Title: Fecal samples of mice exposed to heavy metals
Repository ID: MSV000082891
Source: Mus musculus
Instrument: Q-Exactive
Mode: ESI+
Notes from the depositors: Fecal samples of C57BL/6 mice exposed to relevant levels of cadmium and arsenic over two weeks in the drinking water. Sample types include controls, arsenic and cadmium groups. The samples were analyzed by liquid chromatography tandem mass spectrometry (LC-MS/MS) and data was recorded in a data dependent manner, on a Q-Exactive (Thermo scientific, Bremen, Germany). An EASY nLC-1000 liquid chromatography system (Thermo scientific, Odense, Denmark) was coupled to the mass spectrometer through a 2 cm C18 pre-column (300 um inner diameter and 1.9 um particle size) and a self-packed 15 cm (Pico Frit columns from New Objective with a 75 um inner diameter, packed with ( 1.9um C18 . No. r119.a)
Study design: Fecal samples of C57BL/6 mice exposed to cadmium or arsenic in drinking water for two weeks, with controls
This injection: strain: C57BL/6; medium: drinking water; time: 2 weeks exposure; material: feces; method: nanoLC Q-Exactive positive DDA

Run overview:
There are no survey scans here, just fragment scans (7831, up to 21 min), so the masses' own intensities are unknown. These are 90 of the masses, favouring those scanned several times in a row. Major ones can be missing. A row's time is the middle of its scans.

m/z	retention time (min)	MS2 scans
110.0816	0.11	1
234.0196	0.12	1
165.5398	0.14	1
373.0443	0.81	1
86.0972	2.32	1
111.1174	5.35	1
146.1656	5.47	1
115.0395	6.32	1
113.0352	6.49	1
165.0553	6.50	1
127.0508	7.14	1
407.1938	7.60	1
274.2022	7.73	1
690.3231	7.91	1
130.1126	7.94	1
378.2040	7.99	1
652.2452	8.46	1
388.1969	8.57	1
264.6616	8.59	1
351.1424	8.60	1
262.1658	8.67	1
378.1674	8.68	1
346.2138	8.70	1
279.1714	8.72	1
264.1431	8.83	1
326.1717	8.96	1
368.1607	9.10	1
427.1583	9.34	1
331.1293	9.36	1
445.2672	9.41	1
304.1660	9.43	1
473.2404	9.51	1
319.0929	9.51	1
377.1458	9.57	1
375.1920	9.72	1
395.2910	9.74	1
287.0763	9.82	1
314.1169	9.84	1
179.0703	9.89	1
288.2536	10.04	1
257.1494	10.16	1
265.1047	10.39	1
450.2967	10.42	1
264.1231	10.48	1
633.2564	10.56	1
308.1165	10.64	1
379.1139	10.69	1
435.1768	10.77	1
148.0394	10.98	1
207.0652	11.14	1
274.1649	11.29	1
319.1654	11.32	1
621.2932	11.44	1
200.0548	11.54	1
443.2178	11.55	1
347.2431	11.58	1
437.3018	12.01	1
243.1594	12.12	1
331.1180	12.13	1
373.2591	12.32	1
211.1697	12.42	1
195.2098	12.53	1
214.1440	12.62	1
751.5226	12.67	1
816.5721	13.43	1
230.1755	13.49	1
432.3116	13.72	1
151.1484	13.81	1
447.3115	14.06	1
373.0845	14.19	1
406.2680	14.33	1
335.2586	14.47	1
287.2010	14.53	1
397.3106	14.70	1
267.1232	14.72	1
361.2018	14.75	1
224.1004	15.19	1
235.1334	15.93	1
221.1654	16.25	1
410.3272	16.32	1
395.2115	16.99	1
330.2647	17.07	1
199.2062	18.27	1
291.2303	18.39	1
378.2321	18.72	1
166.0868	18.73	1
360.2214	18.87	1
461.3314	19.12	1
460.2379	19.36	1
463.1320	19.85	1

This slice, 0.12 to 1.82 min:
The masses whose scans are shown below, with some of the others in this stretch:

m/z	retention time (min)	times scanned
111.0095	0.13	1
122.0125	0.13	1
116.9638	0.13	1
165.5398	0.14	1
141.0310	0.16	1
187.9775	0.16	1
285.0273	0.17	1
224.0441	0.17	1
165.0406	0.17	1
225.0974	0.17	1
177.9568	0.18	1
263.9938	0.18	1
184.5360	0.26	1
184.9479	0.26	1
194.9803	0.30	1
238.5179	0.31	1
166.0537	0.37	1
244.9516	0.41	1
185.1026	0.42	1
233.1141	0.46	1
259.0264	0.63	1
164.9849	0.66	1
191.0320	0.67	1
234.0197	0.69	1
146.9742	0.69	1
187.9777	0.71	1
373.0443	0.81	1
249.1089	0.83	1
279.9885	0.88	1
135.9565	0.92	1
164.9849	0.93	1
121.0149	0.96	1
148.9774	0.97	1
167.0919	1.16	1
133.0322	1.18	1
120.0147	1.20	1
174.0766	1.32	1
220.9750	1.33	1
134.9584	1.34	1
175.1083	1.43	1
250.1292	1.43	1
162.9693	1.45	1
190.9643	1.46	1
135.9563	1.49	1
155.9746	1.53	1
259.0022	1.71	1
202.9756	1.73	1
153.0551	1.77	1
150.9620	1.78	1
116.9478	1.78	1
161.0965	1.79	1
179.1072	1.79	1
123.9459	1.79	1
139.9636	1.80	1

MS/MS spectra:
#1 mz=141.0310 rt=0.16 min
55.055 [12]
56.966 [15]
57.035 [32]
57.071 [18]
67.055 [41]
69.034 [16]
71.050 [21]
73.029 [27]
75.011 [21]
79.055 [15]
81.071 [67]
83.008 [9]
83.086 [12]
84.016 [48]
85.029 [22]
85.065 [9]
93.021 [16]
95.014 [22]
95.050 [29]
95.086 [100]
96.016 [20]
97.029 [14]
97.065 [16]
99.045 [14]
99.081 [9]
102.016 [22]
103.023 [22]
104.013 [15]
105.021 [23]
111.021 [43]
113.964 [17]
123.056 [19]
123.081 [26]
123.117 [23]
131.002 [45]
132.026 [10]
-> Losses from the precursor: CH2O to 111.021. Small ions: 97.029 C5H5O2+, 95.014 C5H3O2+, 85.029 C4H5O2+, 73.029 C3H5O2+, 69.034 C4H5O+, 57.071 C4H9+, 57.035 C3H5O+. Formula: undetermined. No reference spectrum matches.

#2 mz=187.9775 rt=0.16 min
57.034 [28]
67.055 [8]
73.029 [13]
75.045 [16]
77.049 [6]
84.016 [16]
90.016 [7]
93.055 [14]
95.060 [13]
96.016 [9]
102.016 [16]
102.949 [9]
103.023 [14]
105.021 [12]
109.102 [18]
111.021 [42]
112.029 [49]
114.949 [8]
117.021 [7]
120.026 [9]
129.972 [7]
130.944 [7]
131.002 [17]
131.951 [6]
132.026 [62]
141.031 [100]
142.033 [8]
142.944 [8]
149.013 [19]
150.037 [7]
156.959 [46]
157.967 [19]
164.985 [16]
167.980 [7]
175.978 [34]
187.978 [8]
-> Losses from the precursor: CH2O to 157.967. Formula: undetermined. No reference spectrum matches.

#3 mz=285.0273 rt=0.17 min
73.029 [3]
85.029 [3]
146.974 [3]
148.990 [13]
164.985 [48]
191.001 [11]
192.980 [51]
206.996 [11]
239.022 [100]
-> Reads as iron adduct ion (FeC7H17O8+).

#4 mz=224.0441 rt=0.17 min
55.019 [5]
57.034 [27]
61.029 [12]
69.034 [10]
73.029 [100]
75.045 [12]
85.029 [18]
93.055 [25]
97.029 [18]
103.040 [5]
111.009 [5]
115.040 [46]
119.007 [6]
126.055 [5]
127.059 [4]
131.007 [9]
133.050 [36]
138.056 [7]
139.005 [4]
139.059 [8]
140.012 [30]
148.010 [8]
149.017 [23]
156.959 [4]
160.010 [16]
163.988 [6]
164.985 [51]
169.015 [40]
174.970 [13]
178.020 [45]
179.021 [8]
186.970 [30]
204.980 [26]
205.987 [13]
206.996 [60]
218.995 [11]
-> Small ions: 115.040 C5H7O3+, 93.055 C3H9O3+, 85.029 C4H5O2+, 75.045 C3H7O2+, 73.029 C3H5O2+, 69.034 C4H5O+, 61.029 C2H5O2+, 57.034 C3H5O+. Formula: undetermined. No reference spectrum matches.

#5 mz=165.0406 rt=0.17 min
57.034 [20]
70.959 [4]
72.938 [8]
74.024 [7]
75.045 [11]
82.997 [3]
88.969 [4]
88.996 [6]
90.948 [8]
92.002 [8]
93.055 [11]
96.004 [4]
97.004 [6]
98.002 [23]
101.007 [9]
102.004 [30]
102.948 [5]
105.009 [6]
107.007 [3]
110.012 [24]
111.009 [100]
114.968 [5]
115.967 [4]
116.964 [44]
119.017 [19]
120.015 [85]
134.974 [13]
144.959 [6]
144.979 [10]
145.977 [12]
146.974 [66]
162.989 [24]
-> Losses from the precursor: 3 H2O to 111.009. Small ions: 93.055 C3H9O3+, 75.045 C3H7O2+, 74.024 C2H4NO2+, 57.034 C3H5O+. Formula: undetermined. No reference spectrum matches.

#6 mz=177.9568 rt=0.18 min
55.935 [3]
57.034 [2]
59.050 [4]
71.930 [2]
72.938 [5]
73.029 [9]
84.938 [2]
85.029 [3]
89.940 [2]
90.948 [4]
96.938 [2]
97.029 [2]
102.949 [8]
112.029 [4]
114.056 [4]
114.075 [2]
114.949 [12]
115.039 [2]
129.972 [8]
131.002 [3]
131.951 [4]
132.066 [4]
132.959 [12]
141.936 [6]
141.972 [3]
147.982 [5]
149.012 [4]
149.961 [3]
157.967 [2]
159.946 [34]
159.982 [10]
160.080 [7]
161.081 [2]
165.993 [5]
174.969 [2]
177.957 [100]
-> Reads as inorganic or metal-containing ion.

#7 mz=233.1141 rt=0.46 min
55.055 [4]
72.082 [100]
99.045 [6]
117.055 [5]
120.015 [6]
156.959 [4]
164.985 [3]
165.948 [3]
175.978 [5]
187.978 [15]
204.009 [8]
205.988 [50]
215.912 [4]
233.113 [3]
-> Ion C9H17N2O5+, likely [M+H]+ of C9H16N2O5; structure open.
Peak assignments: 72.082 C4H10N+; 99.045 C5H7O2+; 117.055 C5H9O3+; 233.113 C9H17N2O5+ precursor
Possible structures for C9H16N2O5 [M+H]+ (probability): H-val-asp-oh, CC(C)C(N)C(=O)NC(CC(=O)O)C(=O)O 0.43; something else 0.57

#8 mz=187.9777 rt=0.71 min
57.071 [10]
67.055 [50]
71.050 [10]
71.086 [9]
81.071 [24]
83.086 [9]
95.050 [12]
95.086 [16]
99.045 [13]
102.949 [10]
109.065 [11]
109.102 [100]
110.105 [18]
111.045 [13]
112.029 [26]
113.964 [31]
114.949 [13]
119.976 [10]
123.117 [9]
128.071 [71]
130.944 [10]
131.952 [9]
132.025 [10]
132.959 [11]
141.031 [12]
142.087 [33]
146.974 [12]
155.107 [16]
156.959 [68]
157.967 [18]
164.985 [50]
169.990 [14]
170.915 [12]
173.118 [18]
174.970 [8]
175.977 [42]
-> Losses from the precursor: CH2O to 157.967. Formula: undetermined. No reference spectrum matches.

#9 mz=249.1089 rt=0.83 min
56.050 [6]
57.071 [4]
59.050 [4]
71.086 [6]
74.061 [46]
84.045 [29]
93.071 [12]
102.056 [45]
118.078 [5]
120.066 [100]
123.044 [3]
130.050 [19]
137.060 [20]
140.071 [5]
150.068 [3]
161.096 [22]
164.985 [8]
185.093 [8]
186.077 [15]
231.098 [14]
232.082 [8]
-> Ion C9H17N2O6+, likely [M+H]+ of C9H16N2O6; structure open.
Peak assignments: 56.050 C3H6N+; 57.071 C4H9+; 59.050 C3H7O+; 71.086 C5H11+; 74.061 C3H8NO+; 84.045 C4H6NO+; 93.071 C7H9+; 102.056 C4H8NO2+; 120.066 C4H10NO3+; 130.050 C5H8NO3+; 137.060 C8H9O2+; 140.071 C7H10NO2+; 185.093 C8H13N2O3+; 186.077 C8H12NO4+; 231.098 C9H15N2O5+; 232.082 C9H14NO6+
Possible structures for C9H16N2O6 [M+H]+ (probability): gamma-glutamylthreonine, CC(O)C(NC(=O)CCC(N)C(=O)O)C(=O)O 0.43; something else 0.57

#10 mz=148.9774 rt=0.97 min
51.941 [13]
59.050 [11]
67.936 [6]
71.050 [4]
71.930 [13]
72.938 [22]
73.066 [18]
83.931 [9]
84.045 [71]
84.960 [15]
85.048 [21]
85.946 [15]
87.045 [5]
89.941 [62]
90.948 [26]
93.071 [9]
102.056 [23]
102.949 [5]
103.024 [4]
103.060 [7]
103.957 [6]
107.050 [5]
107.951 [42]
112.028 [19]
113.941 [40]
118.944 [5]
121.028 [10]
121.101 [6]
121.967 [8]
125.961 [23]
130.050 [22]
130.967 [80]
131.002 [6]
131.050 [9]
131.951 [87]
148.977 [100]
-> Reads as iron adduct ion (FeC2H7NO3+).

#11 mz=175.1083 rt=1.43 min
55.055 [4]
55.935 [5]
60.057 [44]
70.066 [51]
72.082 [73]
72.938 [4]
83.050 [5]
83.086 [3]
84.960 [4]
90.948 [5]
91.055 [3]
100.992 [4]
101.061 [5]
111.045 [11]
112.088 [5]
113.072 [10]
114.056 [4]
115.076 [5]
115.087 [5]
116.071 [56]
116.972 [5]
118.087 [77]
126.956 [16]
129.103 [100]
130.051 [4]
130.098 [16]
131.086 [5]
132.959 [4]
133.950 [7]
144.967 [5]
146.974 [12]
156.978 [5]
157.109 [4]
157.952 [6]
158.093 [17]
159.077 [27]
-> Ion C7H15N2O3+, likely [M+H]+ of C7H14N2O3; structure open.
Peak assignments: 55.055 C4H7+; 70.066 C4H8N+; 72.082 C4H10N+; 83.050 C5H7O+; 101.061 C5H9O2+; 111.045 C6H7O2+; 113.072 C5H9N2O+; 115.076 C6H11O2+; 115.087 C5H11N2O+; 116.071 C5H10NO2+; 118.087 C5H12NO2+; 129.103 C6H13N2O+; 130.051 C5H8NO3+; 159.077 C6H11N2O3+
Possible structures for C7H14N2O3 [M+H]+ (probability): Gly-Val, CC(C)C(NC(=O)CN)C(=O)O 0.48; something else 0.52

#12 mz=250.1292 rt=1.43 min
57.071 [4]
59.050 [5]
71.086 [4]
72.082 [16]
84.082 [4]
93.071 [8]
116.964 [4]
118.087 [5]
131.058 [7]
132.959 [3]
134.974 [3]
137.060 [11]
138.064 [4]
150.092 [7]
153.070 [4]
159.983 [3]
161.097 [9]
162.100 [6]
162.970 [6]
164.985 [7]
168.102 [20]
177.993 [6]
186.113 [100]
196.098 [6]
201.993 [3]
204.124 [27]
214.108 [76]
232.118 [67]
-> Ion C10H20NO6+, likely [M+H]+ of C10H19NO6; structure open.
Peak assignments: 57.071 C4H9+; 59.050 C3H7O+; 71.086 C5H11+; 72.082 C4H10N+; 84.082 C5H10N+; 93.071 C7H9+; 118.087 C5H12NO2+; 137.060 C8H9O2+; 150.092 C9H12NO+; 168.102 C9H14NO2+; 186.113 C9H16NO3+; 196.098 C10H14NO3+; 204.124 C9H18NO4+; 214.108 C10H16NO4+; 232.118 C10H18NO5+
Possible structures for C10H19NO6 [M+H]+ (probability): CC(C)C(NCC1(O)OCC(O)C1O)C(=O)O (in silico) 0.14; CC(C)C(NCC(=O)C(O)C(O)CO)C(=O)O 0.13; O=C(O)CCCCNCC1(O)OCC(O)C1O 0.04; something else 0.69

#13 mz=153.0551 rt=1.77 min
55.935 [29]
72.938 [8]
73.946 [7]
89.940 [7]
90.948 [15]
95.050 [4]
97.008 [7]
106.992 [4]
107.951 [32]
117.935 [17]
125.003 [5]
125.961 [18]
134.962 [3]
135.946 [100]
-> The ion is C8H9O3+. This ion alone may not settle the call. Much of the strong signal is not assigned to this ion.

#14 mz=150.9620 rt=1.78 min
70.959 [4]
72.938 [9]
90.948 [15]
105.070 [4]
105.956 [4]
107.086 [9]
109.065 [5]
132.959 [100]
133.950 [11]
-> Formula: undetermined. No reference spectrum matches.

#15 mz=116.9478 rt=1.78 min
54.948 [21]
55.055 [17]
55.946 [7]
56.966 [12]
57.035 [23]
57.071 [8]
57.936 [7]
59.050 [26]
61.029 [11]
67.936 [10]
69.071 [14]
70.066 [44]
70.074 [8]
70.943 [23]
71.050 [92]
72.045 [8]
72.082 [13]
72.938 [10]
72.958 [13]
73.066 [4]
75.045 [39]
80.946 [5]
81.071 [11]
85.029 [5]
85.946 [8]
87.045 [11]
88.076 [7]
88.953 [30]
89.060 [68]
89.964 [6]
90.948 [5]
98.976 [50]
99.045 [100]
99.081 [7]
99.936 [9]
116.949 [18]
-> Losses from the precursor: CO to 88.953, CO2 to 72.958, CH2O2 to 70.943. Formula: undetermined. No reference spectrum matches.

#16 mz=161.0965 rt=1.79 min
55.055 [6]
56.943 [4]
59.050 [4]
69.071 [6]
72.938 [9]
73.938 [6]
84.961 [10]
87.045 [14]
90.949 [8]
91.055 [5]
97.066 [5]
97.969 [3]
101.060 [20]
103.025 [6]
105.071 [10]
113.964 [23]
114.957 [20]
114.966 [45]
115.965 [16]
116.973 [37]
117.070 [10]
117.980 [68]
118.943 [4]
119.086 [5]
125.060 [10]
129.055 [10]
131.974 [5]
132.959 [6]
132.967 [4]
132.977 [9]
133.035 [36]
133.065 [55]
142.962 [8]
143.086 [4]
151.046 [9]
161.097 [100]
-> Tentative composition C11H13O+. Much of the strong signal is not assigned to this ion.

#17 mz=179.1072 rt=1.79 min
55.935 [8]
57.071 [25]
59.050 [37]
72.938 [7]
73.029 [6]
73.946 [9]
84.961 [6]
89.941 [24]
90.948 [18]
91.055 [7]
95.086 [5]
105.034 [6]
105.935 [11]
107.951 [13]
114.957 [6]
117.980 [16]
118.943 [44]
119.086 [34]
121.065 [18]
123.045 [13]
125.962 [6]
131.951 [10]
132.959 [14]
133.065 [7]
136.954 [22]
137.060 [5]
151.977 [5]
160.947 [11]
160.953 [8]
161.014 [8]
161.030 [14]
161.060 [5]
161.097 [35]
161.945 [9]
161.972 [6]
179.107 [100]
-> Ion C11H15O2+, likely [M+H]+ of C11H14O2; structure open.

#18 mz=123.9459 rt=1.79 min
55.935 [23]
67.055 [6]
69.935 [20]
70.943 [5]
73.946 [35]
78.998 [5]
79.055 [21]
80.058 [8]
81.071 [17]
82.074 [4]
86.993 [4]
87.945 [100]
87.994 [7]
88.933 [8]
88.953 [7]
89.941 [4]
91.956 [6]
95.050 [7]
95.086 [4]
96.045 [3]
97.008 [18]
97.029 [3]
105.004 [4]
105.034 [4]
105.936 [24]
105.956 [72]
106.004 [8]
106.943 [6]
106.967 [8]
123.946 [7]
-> Reads as nickel adduct ion (NiC4H2O+).

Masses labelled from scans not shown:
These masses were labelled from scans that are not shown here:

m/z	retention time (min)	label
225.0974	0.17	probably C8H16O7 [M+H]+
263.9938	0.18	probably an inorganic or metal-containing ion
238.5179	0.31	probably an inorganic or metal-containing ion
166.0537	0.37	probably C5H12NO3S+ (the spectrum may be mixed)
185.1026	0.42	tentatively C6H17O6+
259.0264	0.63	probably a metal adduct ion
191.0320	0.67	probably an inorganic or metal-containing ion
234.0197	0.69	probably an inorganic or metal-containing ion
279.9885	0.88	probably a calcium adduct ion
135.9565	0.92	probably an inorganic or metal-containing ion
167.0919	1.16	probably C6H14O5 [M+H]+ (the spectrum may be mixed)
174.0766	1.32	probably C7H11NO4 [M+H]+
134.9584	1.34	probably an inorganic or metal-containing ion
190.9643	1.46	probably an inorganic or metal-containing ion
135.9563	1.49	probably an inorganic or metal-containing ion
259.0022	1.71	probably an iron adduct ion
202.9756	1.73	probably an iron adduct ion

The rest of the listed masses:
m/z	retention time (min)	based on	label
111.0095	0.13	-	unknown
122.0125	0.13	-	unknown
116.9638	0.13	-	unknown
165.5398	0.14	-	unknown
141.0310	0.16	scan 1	unknown
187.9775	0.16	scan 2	unknown
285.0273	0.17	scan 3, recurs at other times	probably an iron adduct ion (perhaps background, or a peak's tail)
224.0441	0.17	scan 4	unknown
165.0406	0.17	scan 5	unknown
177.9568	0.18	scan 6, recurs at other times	probably an inorganic or metal-containing ion (perhaps background, or a peak's tail)
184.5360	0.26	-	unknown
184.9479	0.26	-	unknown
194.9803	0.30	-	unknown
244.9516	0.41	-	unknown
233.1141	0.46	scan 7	probably C9H16N2O5 [M+H]+
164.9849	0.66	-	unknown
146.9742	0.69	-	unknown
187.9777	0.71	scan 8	unknown
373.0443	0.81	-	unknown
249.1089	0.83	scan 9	probably C9H16N2O6 [M+H]+
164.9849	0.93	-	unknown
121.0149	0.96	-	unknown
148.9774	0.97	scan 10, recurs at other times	probably an iron adduct ion (perhaps background, or a peak's tail)
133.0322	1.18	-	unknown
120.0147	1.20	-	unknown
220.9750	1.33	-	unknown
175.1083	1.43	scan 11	probably C7H14N2O3 [M+H]+
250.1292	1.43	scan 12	probably C10H19NO6 [M+H]+
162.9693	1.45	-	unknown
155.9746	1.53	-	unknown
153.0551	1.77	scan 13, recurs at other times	probably C8H9O3+ (the spectrum may be mixed) (perhaps background, or a peak's tail)
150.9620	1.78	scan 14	unknown
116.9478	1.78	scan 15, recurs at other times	unknown (perhaps background, or a peak's tail)
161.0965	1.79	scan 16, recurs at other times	tentatively C11H13O+ (the spectrum may be mixed) (perhaps background, or a peak's tail)
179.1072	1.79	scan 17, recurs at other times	probably C11H14O2 [M+H]+ (perhaps background, or a peak's tail)
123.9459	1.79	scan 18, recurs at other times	probably a nickel adduct ion (perhaps background, or a peak's tail)
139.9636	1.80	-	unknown